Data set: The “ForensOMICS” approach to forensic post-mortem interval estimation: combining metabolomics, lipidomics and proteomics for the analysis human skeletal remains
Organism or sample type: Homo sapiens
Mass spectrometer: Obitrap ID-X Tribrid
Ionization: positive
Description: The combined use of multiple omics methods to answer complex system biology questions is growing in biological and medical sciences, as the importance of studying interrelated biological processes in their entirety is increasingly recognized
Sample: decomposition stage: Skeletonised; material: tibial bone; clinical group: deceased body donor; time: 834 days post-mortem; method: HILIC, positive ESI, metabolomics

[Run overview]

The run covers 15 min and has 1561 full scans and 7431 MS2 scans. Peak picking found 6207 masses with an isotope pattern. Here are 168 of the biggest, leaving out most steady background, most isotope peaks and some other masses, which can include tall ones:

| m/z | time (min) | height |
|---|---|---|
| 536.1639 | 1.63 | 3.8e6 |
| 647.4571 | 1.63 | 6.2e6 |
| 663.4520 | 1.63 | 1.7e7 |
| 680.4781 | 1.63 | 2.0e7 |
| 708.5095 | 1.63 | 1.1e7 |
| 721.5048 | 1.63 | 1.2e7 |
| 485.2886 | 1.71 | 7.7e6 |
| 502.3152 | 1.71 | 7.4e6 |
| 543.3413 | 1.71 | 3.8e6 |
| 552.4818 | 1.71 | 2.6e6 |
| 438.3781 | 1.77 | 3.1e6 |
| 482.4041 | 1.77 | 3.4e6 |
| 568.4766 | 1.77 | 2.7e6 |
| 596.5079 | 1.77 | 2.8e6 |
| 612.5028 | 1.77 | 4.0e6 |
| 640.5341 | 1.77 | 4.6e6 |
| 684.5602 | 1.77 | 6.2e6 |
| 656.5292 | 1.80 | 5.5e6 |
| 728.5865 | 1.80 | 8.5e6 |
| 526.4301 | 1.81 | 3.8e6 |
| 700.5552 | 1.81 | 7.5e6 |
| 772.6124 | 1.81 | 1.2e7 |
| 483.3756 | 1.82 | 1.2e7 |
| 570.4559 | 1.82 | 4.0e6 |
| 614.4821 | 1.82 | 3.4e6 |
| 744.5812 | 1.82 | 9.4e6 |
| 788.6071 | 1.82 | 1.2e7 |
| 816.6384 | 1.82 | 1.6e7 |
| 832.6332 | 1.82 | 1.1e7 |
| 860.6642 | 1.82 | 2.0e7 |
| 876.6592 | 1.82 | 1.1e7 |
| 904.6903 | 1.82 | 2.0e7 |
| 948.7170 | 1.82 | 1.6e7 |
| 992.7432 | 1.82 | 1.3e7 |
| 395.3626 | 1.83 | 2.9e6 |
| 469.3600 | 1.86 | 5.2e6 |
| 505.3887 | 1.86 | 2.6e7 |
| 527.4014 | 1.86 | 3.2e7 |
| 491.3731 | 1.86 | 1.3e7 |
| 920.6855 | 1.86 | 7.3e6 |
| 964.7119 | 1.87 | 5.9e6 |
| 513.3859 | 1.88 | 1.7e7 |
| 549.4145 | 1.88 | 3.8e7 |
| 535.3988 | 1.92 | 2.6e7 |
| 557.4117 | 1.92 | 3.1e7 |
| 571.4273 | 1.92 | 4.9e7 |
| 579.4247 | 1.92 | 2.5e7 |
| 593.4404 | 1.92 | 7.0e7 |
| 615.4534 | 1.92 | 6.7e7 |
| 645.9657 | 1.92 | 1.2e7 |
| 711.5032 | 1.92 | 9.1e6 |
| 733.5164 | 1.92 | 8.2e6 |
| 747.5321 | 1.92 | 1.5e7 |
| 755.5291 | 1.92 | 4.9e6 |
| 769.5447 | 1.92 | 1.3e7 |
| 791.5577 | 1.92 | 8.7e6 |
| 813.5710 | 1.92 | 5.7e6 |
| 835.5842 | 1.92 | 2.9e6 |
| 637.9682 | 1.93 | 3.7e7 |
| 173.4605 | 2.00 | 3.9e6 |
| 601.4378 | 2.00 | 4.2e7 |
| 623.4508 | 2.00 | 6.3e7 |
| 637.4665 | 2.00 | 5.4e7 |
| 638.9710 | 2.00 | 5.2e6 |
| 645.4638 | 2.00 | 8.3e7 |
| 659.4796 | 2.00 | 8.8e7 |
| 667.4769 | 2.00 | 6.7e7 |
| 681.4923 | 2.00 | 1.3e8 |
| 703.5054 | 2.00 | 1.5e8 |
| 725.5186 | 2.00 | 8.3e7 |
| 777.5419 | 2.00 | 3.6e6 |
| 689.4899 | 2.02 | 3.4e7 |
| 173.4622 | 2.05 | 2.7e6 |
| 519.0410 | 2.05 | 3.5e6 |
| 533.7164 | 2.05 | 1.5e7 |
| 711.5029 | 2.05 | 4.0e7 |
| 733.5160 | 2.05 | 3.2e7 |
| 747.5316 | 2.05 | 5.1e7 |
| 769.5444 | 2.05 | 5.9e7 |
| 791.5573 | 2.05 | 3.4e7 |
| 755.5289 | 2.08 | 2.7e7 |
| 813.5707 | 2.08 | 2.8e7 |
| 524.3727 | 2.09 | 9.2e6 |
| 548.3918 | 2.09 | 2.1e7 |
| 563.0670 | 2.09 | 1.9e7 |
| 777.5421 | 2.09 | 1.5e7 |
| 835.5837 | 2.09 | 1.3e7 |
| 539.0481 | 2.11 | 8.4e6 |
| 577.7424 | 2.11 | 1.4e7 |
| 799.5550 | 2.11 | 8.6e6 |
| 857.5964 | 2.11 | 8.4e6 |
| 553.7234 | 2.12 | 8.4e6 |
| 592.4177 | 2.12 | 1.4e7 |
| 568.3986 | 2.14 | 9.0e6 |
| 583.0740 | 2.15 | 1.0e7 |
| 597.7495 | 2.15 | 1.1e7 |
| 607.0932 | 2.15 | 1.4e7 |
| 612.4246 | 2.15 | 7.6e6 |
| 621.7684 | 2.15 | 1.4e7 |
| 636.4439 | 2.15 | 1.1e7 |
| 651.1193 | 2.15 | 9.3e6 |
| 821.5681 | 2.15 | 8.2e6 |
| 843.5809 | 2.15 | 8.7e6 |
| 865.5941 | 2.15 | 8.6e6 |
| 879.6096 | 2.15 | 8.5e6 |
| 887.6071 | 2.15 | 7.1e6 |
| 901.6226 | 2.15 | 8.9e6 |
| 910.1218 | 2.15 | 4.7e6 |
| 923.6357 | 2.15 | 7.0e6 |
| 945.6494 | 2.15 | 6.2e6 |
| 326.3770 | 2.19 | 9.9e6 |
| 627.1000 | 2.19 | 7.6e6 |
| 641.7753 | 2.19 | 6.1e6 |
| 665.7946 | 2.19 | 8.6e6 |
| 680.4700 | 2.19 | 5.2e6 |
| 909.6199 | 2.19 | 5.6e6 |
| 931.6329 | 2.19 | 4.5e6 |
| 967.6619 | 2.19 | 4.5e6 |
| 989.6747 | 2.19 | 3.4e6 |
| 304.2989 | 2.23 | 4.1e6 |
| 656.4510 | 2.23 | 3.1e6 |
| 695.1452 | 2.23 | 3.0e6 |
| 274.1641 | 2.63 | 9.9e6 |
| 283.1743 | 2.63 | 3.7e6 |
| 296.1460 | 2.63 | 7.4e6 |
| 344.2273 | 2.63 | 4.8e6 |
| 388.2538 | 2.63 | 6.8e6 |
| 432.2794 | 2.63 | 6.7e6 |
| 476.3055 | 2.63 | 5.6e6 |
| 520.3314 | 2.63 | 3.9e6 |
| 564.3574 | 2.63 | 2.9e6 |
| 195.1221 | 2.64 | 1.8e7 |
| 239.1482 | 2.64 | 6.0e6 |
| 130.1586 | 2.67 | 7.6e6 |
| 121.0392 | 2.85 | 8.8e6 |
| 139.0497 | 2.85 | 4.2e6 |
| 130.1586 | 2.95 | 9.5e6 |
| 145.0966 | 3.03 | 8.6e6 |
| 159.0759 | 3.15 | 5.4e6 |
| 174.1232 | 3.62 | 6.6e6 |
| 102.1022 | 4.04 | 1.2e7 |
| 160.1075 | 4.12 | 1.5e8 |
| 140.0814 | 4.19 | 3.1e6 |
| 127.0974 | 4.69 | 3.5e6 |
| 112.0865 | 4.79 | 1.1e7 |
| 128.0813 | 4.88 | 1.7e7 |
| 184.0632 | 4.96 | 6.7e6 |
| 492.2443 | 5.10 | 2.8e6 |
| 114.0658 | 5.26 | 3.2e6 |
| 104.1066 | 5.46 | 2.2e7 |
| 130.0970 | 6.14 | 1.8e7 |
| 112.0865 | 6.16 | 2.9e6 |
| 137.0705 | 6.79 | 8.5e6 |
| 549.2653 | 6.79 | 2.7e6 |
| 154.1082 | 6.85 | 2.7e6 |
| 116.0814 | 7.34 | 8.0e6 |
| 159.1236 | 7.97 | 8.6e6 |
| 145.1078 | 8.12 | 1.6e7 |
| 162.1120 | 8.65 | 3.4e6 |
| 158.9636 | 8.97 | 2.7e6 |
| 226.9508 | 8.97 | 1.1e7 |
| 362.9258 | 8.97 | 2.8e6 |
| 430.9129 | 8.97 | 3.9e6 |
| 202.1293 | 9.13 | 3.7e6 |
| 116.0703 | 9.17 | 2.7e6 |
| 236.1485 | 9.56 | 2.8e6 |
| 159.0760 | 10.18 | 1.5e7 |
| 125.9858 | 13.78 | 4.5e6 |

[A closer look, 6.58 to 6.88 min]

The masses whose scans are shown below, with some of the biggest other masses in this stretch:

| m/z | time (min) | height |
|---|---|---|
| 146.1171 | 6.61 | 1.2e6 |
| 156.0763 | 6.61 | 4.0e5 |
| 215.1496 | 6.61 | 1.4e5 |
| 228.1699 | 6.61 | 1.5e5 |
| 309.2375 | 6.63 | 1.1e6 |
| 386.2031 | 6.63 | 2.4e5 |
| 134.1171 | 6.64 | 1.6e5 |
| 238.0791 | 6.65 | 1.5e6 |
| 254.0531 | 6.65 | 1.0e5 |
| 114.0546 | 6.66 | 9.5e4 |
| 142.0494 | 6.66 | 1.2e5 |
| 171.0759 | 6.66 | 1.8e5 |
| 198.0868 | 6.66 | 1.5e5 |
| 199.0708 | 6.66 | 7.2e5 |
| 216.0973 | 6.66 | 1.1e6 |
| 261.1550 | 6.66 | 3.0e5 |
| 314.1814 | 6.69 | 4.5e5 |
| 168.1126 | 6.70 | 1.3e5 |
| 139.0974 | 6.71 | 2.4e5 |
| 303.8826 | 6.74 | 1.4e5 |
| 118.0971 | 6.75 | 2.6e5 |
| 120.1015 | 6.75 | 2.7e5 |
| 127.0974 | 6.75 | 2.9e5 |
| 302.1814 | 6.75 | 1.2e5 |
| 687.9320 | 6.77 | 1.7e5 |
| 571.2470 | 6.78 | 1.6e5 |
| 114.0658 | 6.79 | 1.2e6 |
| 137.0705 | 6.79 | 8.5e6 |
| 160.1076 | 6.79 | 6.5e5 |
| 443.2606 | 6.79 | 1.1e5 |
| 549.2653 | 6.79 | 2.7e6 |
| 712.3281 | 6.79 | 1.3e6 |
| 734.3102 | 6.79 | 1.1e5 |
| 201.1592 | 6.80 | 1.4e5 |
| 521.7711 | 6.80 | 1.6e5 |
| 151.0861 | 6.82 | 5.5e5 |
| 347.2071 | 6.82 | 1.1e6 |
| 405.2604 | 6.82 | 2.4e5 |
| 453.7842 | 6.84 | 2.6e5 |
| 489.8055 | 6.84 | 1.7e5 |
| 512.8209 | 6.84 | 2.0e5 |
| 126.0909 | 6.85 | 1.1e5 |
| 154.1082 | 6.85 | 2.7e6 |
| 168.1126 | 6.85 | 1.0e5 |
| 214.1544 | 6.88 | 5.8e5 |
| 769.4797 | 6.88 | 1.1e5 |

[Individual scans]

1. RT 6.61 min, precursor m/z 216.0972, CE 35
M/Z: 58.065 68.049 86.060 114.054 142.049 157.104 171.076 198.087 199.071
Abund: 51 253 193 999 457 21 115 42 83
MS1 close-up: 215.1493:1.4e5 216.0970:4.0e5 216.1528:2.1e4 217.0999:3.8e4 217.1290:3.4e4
Ion C8H14N3O4+, likely [M+H]+ of C8H13N3O4; structure open. (p = 0.99). Class: Carboxylic acids and derivatives.
Structure candidates for C8H13N3O4 [M+H]+, most likely first: NC(=O)CNC(=O)C1CC(O)CN1C=O (in silico) 0.12; NC(=O)CNC(=O)CN1CC(O)CC1=O 0.04; not listed 0.84
Peak assignments: 58.065 = C3H8N+ loss of C5H6N2O4; 68.049 = C4H6N+ loss of C4H8N2O4; 86.060 = C4H8NO+ loss of C4H6N2O3; 114.054 = C5H8NO2+ loss of C3H6N2O2; 142.049 = C6H8NO3+ loss of C2H6N2O; 171.076 = C7H11N2O3+ loss of CH3NO; 198.087 = C8H12N3O3+ loss of H2O; 199.071 = C8H11N2O4+ loss of NH3

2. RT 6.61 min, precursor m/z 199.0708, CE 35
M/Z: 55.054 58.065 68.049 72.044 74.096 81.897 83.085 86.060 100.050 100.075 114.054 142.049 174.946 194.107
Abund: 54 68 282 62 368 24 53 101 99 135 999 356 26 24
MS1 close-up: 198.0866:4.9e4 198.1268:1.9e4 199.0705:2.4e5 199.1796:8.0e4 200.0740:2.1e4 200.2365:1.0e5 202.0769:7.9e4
Appears at about the same time as scan 1, and together they fit one molecule, C8H13N3O4, as [M+H]+ there and [M+H-NH3]+ here. The ion is then C8H11N2O4+.
Peak assignments: 55.054 = C4H7+ loss of C4H4N2O4; 58.065 = C3H8N+ loss of C5H3NO4; 68.049 = C4H6N+ loss of C4H5NO4; 72.044 = C3H6NO+ loss of C5H5NO3; 83.085 = C6H11+ loss of C2N2O4; 86.060 = C4H8NO+ loss of C4H3NO3; 100.075 = C5H10NO+ loss of C3HNO3; 114.054 = C5H8NO2+ loss of C3H3NO2; 142.049 = C6H8NO3+ loss of C2H3NO

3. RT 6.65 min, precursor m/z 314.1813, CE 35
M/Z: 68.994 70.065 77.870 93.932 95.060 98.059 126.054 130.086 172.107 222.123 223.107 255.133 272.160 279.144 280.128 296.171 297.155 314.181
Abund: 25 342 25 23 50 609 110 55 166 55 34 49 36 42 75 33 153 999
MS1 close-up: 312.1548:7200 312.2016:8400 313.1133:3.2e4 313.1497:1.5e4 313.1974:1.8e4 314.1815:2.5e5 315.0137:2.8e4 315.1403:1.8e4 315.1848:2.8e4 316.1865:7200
Ion C13H24N5O4+, likely [M+H]+ of C13H23N5O4; structure open. (p = 0.98). Class: Carboxylic acids and derivatives.
Structure candidates for C13H23N5O4 [M+H]+, most likely first: COC(=O)C(CCCN=C(N)N)NC(=O)C1CCCN1C=O (in silico) 0.15; not listed 0.85
Peak assignments: 70.065 = C4H8N+; 95.060 = C5H7N2+; 98.059 = C5H8NO+; 126.054 = C6H8NO2+ loss of C7H16N4O2; 130.086 = C6H12NO2+ loss of C7H12N4O2; 172.107 = C7H14N3O2+ loss of C6H10N2O2; 222.123 = C11H16N3O2+ loss of C2H8N2O2; 223.107 = C11H15N2O3+ loss of C2H9N3O; 255.133 = C12H19N2O4+ loss of CH5N3; 272.160 = C12H22N3O4+ loss of CH2N2; 279.144 = C13H19N4O3+ loss of H2O + NH3; 297.155 = C13H21N4O4+ loss of NH3; 314.181 = precursor

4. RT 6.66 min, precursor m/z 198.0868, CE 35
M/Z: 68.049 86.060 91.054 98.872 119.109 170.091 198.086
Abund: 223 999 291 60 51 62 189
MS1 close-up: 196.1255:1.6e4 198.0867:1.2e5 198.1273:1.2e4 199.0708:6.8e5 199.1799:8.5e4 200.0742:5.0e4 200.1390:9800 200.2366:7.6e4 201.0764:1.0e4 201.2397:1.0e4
Elutes with scan 1, and the two masses fit one molecule, C8H13N3O4, as [M+H]+ there and [M+H-H2O]+ here. That would make the ion C8H12N3O3+.
Peak assignments: 68.049 = C4H6N+ loss of C4H6N2O3; 86.060 = C4H8NO+ loss of C4H4N2O2; 91.054 = C7H7+ loss of CH5N3O3; 170.091 = C7H12N3O2+ loss of CO; 198.086 = precursor

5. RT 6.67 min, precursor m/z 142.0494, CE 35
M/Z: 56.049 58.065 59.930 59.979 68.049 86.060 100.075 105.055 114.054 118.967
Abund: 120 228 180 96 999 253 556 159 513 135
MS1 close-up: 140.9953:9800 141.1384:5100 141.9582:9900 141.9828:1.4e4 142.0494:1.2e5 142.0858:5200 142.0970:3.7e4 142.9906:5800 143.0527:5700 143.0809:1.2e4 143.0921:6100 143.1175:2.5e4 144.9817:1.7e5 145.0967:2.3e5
Elutes with scan 1, which has this ion among its fragments, so it may be a piece formed before the scan. From this scan alone: Ion formula C6H8NO3+; adduct and structure open. (p = 0.98).
Peak assignments: 56.049 = C3H6N+ loss of C3H2O3; 58.065 = C3H8N+ loss of C3O3; 68.049 = C4H6N+ loss of C2H2O3; 86.060 = C4H8NO+ loss of C2O2; 114.054 = C5H8NO2+ loss of CO

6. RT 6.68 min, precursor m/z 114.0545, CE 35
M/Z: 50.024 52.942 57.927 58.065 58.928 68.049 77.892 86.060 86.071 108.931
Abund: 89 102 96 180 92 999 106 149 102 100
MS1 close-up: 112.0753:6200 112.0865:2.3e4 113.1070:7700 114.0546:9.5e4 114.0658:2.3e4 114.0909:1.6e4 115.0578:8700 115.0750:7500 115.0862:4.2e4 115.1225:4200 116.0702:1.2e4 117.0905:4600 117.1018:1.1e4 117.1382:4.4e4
Ion formula C5H8NO2+; adduct and structure open. (p = 0.97).
Structure candidates, most likely first: 4-amino-2-methyl-2H-furan-5-one, CC1C=C(N)C(=O)O1 as [M+H]+ 0.08; 4-hydroxyproline, O=C(O)C1CC(O)CN1 as [M+H-H2O]+ 0.07; 2,5-Dihydro-1H-pyrrole-2-carboxylic acid, O=C(O)C1C=CCN1 as [M+H]+ 0.06; not listed 0.79
Peak assignments: 58.065 = C3H8N+ loss of C2O2; 68.049 = C4H6N+ loss of CH2O2; 86.060 = C4H8NO+ loss of CO

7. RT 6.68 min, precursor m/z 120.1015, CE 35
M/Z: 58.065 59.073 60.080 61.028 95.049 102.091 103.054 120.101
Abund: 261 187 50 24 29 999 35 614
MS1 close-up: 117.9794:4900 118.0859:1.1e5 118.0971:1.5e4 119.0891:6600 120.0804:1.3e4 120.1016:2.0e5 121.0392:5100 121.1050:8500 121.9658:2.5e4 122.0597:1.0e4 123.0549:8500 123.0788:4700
Ion formula C5H14NO2+; adduct and structure open. (p = 1.00). Class: Organonitrogen compounds.
Structure candidates for C5H13NO2 [M+H]+, most likely first: 1-hydroxy-2-(trimethylazaniumyl)ethanolate, C[N+](C)(C)CC([O-])O 0.47; not listed 0.53
Peak assignments: 58.065 = C3H8N+ loss of C2H6O2; 60.080 = C3H10N+ loss of C2H4O2; 102.091 = C5H12NO+ loss of H2O; 120.101 = precursor

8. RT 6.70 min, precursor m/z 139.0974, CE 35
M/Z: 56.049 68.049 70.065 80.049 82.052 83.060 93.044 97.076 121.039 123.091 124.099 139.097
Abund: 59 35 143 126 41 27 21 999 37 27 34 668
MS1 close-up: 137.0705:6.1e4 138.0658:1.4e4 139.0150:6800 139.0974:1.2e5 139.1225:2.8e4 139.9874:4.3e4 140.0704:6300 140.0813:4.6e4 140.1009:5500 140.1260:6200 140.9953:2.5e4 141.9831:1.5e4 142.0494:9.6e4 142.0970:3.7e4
Ion C6H11N4+, likely [M+H]+ of C6H10N4; structure open. (p = 0.89).
Structure candidates for C6H10N4 [M+H]+, most likely first: 3,5-dimethylpyrazole-1-carboximidamide, Cc1cc(C)n(C(=N)N)n1 0.10; 1,7-dimethyl-3H-1,3,5-triazepin-2-imine, CC1=CN=CNC(=N)N1C 0.04; not listed 0.86
Peak assignments: 56.049 = C3H6N+ loss of C3H5N3; 70.065 = C4H8N+ loss of C2H3N3; 80.049 = C5H6N+ loss of CH5N3; 97.076 = C5H9N2+ loss of CH2N2; 139.097 = precursor

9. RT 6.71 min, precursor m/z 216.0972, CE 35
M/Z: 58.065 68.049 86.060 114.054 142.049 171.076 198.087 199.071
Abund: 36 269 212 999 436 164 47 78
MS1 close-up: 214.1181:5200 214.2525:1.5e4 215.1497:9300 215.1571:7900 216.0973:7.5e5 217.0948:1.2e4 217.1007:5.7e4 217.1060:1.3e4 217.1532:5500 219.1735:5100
Ion C8H14N3O4+, likely [M+H]+ of C8H13N3O4; structure open. (p = 0.99). Class: Carboxylic acids and derivatives.
Structure candidates for C8H13N3O4 [M+H]+, most likely first: NC(=O)CNC(=O)C1CC(O)CN1C=O (in silico) 0.12; NC(=O)CNC(=O)CN1CC(O)CC1=O 0.04; not listed 0.84
Peak assignments: 68.049 = C4H6N+ loss of C4H8N2O4; 86.060 = C4H8NO+ loss of C4H6N2O3; 114.054 = C5H8NO2+ loss of C3H6N2O2; 142.049 = C6H8NO3+ loss of C2H6N2O; 171.076 = C7H11N2O3+ loss of CH3NO; 198.087 = C8H12N3O3+ loss of H2O; 199.071 = C8H11N2O4+ loss of NH3

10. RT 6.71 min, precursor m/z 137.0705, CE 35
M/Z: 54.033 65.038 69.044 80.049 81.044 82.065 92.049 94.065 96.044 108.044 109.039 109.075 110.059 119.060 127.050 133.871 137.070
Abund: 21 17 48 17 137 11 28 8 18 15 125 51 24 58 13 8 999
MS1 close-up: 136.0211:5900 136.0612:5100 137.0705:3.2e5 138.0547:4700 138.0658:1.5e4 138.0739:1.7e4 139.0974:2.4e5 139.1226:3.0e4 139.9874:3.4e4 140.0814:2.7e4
Ion formula C7H9N2O+; adduct and structure open. (p = 1.00).
Peak assignments: 54.033 = C3H4N+ loss of C4H5NO; 65.038 = C5H5+ loss of C2H4N2O; 69.044 = C3H5N2+ loss of C4H4O; 80.049 = C5H6N+ loss of C2H3NO; 81.044 = C4H5N2+ loss of C3H4O; 82.065 = C5H8N+ loss of C2HNO; 92.049 = C6H6N+ loss of CH3NO; 94.065 = C6H8N+ loss of HNCO; 96.044 = C5H6NO+ loss of C2H3N; 108.044 = C6H6NO+ loss of CH3N; 109.039 = C5H5N2O+ loss of C2H4; 109.075 = C6H9N2+ loss of CO; 110.059 = C6H8NO+ loss of HCN; 119.060 = C7H7N2+ loss of H2O; 137.070 = precursor

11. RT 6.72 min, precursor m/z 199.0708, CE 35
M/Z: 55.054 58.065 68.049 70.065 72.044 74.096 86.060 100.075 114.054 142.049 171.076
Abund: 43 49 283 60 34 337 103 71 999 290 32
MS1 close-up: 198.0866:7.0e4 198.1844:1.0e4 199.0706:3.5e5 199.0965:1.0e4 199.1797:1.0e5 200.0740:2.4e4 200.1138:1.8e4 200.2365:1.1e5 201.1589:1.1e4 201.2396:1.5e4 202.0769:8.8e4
Elutes with scan 1, and the two masses fit one molecule, C8H13N3O4, as [M+H]+ there and [M+H-NH3]+ here. That would make the ion C8H11N2O4+.
Peak assignments: 55.054 = C4H7+ loss of C4H4N2O4; 58.065 = C3H8N+ loss of C5H3NO4; 68.049 = C4H6N+ loss of C4H5NO4; 70.065 = C4H8N+ loss of C4H3NO4; 86.060 = C4H8NO+ loss of C4H3NO3; 100.075 = C5H10NO+ loss of C3HNO3; 114.054 = C5H8NO2+ loss of C3H3NO2; 142.049 = C6H8NO3+ loss of C2H3NO

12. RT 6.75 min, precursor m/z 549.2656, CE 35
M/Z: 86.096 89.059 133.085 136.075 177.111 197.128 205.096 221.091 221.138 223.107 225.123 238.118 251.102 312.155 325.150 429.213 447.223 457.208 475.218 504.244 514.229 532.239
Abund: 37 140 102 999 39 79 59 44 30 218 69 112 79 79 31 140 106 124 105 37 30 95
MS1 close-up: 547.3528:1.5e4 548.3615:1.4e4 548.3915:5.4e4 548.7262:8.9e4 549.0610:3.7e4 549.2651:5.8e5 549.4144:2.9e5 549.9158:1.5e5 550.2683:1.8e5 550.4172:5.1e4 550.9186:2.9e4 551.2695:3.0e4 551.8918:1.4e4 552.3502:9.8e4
Ion C25H37N6O8+, likely [M+H]+ of C25H36N6O8; structure open. (p = 0.91). Class: Polypeptides.
Peak assignments: 89.059 = C4H9O2+; 133.085 = C6H13O3+; 136.075 = C8H10NO+; 197.128 = C10H17N2O2+; 205.096 = C11H13N2O2+; 221.091 = C11H13N2O3+; 223.107 = C11H15N2O3+; 225.123 = C11H17N2O3+; 238.118 = C11H16N3O3+; 312.155 = C14H22N3O5+; 532.239 = C25H34N5O8+ loss of NH3

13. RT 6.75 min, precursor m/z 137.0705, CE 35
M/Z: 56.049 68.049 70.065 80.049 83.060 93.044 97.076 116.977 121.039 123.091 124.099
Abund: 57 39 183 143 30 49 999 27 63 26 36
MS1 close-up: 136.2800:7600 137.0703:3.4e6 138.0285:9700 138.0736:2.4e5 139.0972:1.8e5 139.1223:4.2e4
Ion formula C7H9N2O+; adduct and structure open. (p = 0.93).
Peak assignments: 56.049 = C3H6N+ loss of C4H3NO; 70.065 = C4H8N+ loss of C3HNO; 80.049 = C5H6N+ loss of C2H3NO; 93.044 = C5H5N2+ loss of C2H4O; 121.039 = C6H5N2O+ loss of CH4

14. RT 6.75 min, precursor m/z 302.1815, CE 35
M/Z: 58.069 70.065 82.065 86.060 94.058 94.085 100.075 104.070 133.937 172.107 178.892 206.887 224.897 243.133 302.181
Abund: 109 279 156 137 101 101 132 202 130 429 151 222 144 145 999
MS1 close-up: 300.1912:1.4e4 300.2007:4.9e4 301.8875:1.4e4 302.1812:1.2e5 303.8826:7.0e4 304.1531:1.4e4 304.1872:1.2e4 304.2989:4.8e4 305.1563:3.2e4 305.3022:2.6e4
Tentative composition C12H24N5O4+. This ion alone may not settle the call. (p = 0.85).
Peak assignments: 70.065 = C4H8N+; 82.065 = C5H8N+; 86.060 = C4H8NO+; 100.075 = C5H10NO+; 104.070 = C4H10NO2+ loss of C8H14N4O2; 172.107 = C7H14N3O2+ loss of C5H10N2O2; 243.133 = C11H19N2O4+ loss of CH5N3; 302.181 = precursor

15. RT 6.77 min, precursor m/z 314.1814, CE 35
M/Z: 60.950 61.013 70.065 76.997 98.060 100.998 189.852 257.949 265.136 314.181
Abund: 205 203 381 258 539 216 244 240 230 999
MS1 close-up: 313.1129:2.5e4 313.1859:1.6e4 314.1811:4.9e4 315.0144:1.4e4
Ion C13H24N5O4+, likely [M+H]+ of C13H23N5O4; structure open. (p = 0.92). Class: Carboxylic acids and derivatives. A better scan would help confirm this.
Structure candidates for C13H23N5O4 [M+H]+, most likely first: COC(=O)C(CCCN=C(N)N)NC(=O)C1CCCN1C=O (in silico) 0.14; not listed 0.86
Peak assignments: 70.065 = C4H8N+; 98.060 = C5H8NO+; 100.998 = C2HN2O3+; 314.181 = precursor

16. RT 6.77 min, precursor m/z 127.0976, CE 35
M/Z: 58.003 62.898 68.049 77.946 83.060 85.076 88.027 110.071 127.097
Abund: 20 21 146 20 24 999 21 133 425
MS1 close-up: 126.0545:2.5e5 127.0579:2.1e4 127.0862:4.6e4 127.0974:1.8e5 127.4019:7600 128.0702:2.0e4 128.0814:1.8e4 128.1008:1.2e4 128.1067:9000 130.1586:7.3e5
Ion C5H11N4+, likely [M+H]+ of C5H10N4; structure open. (p = 0.87). Class: Organonitrogen compounds.
Structure candidates for C5H10N4 [M+H]+, most likely first: 2-(3-cyanopropyl)guanidine, N#CCCCN=C(N)N 0.31; 5,6-dihydro-1H-pyridazine-2-carboximidamide, N=C(N)N1C=CCCN1 0.04; not listed 0.65
Peak assignments: 68.049 = C4H6N+ loss of CH5N3; 85.076 = C4H9N2+ loss of CH2N2; 110.071 = C5H8N3+ loss of NH3; 127.097 = precursor

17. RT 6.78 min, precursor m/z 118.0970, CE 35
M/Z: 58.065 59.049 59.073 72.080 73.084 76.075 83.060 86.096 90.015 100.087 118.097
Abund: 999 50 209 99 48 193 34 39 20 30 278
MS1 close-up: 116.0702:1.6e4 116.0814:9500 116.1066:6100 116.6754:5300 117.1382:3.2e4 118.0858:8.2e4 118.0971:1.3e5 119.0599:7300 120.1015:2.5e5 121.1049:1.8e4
Ion C4H12N3O+, likely [M+H]+ of C4H11N3O; structure open. (p = 0.98). Class: Organonitrogen compounds.
Structure candidates for C4H11N3O [M+H]+, most likely first: 2-(3-hydroxypropyl)guanidine, N=C(N)NCCCO 0.26; not listed 0.74
Peak assignments: 58.065 = C3H8N+ loss of CH4N2O; 59.049 = C3H7O+ loss of CH5N3; 76.075 = C3H10NO+ loss of CH2N2; 118.097 = precursor

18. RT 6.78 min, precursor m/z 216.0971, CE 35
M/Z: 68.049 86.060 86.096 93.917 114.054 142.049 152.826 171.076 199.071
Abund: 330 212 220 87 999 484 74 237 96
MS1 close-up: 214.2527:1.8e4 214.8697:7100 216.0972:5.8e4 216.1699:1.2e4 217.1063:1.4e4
Ion C8H14N3O4+, likely [M+H]+ of C8H13N3O4; structure open. (p = 0.98). Class: Carboxylic acids and derivatives.
Structure candidates for C8H13N3O4 [M+H]+, most likely first: NC(=O)CNC(=O)C1CC(O)CN1C=O (in silico) 0.12; NC(=O)CNC(=O)CN1CC(O)CC1=O 0.04; not listed 0.84
Peak assignments: 68.049 = C4H6N+ loss of C4H8N2O4; 86.060 = C4H8NO+ loss of C4H6N2O3; 86.096 = C5H12N+ loss of C3H2N2O4; 114.054 = C5H8NO2+ loss of C3H6N2O2; 142.049 = C6H8NO3+ loss of C2H6N2O; 171.076 = C7H11N2O3+ loss of CH3NO; 199.071 = C8H11N2O4+ loss of NH3

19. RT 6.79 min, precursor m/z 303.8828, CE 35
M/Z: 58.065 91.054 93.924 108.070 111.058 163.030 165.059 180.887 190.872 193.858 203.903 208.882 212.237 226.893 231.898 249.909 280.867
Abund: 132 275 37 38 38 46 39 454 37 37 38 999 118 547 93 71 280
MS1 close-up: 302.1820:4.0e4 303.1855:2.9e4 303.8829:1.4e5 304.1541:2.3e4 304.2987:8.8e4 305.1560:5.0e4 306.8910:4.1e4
Reads as inorganic or metal-containing ion. (p = 0.80)

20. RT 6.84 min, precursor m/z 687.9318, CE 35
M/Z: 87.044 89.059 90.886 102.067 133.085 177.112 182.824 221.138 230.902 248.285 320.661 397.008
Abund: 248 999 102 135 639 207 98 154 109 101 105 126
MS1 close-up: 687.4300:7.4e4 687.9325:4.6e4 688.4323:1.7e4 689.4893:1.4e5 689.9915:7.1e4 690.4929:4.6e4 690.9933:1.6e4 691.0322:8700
No confident formula. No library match. The spectrum may be mixed.

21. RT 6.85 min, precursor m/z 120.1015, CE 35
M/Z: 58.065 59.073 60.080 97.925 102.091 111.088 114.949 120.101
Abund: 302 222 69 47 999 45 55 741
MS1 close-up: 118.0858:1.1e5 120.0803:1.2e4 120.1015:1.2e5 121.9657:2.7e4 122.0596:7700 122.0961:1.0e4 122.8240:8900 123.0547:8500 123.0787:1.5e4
Ion formula C5H14NO2+; adduct and structure open. (p = 1.00). Class: Organonitrogen compounds.
Structure candidates for C5H13NO2 [M+H]+, most likely first: 1-hydroxy-2-(trimethylazaniumyl)ethanolate, C[N+](C)(C)CC([O-])O 0.47; not listed 0.53
Peak assignments: 58.065 = C3H8N+ loss of C2H6O2; 60.080 = C3H10N+ loss of C2H4O2; 102.091 = C5H12NO+ loss of H2O; 120.101 = precursor

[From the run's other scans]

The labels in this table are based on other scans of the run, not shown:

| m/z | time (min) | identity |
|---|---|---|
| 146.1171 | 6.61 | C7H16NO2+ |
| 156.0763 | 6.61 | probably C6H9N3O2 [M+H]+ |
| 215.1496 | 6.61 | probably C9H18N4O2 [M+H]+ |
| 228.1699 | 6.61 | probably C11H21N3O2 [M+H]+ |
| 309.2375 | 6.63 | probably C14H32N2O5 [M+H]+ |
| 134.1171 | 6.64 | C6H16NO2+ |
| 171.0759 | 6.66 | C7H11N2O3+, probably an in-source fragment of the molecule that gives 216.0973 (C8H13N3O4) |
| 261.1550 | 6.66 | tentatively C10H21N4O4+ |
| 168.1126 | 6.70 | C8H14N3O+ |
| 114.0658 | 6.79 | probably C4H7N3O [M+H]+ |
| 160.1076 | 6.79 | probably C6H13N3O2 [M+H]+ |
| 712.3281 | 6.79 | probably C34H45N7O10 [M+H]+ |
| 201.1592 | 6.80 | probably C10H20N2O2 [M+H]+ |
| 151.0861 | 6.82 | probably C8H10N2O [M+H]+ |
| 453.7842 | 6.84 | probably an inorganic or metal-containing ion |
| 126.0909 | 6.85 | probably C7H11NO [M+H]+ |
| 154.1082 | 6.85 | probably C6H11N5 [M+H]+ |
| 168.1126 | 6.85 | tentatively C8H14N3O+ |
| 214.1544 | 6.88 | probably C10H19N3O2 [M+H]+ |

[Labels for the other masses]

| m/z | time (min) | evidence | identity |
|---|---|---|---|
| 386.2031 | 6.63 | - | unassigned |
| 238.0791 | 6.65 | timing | probably [M+Na]+ of the molecule that gives 216.0973 (C8H13N3O4) |
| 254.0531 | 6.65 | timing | probably [M+K]+ of the molecule that gives 216.0973 (C8H13N3O4) |
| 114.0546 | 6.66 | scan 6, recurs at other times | C5H8NO2+ (perhaps background, or a peak's tail) |
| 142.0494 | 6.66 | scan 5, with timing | C6H8NO3+, probably an in-source fragment of the molecule that gives 216.0973 (C8H13N3O4) |
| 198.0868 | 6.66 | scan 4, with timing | probably [M+H-H2O]+ of the molecule that gives 216.0973 (C8H13N3O4) |
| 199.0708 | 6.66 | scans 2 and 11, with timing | probably [M+H-NH3]+ of the molecule that gives 216.0973 (C8H13N3O4) |
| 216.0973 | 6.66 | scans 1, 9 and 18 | probably C8H13N3O4 [M+H]+ |
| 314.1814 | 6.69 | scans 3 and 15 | probably C13H23N5O4 [M+H]+ |
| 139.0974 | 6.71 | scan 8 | probably C6H10N4 [M+H]+ |
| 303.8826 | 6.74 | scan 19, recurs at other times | probably an inorganic or metal-containing ion (perhaps background, or a peak's tail) |
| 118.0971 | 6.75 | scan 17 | probably C4H11N3O [M+H]+ |
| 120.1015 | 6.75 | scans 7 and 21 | C5H14NO2+ |
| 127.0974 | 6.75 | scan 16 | probably C5H10N4 [M+H]+ |
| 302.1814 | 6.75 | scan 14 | tentatively C12H24N5O4+ |
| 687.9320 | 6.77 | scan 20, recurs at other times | unassigned (perhaps background, or a peak's tail) |
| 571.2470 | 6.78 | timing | probably [M+Na]+ of the molecule that gives 549.2653 (C25H36N6O8) |
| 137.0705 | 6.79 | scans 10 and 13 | C7H9N2O+ |
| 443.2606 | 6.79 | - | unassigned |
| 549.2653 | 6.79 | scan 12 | probably C25H36N6O8 [M+H]+ |
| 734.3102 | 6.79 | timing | probably [M+Na]+ of the molecule that gives 712.3281 (C34H45N7O10) |
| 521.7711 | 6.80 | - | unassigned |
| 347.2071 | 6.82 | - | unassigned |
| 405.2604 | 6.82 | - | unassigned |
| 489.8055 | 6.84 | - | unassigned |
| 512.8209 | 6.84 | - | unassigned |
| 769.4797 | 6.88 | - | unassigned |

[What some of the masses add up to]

- At 6.66 min, 7 masses probably come from one molecule, C8H13N3O4: 216.0973 [M+H]+, 238.0791 [M+Na]+, 254.0531 [M+K]+, 198.0868 [M+H-H2O]+, 199.0708 [M+H-NH3]+, 142.0494 fragment and 171.0759 fragment.
- At 6.79 min, 2 masses probably come from one molecule, C25H36N6O8: 549.2653 [M+H]+ and 571.2470 [M+Na]+.
- At 6.79 min, 2 masses probably come from one molecule, C34H45N7O10: 712.3281 [M+H]+ and 734.3102 [M+Na]+.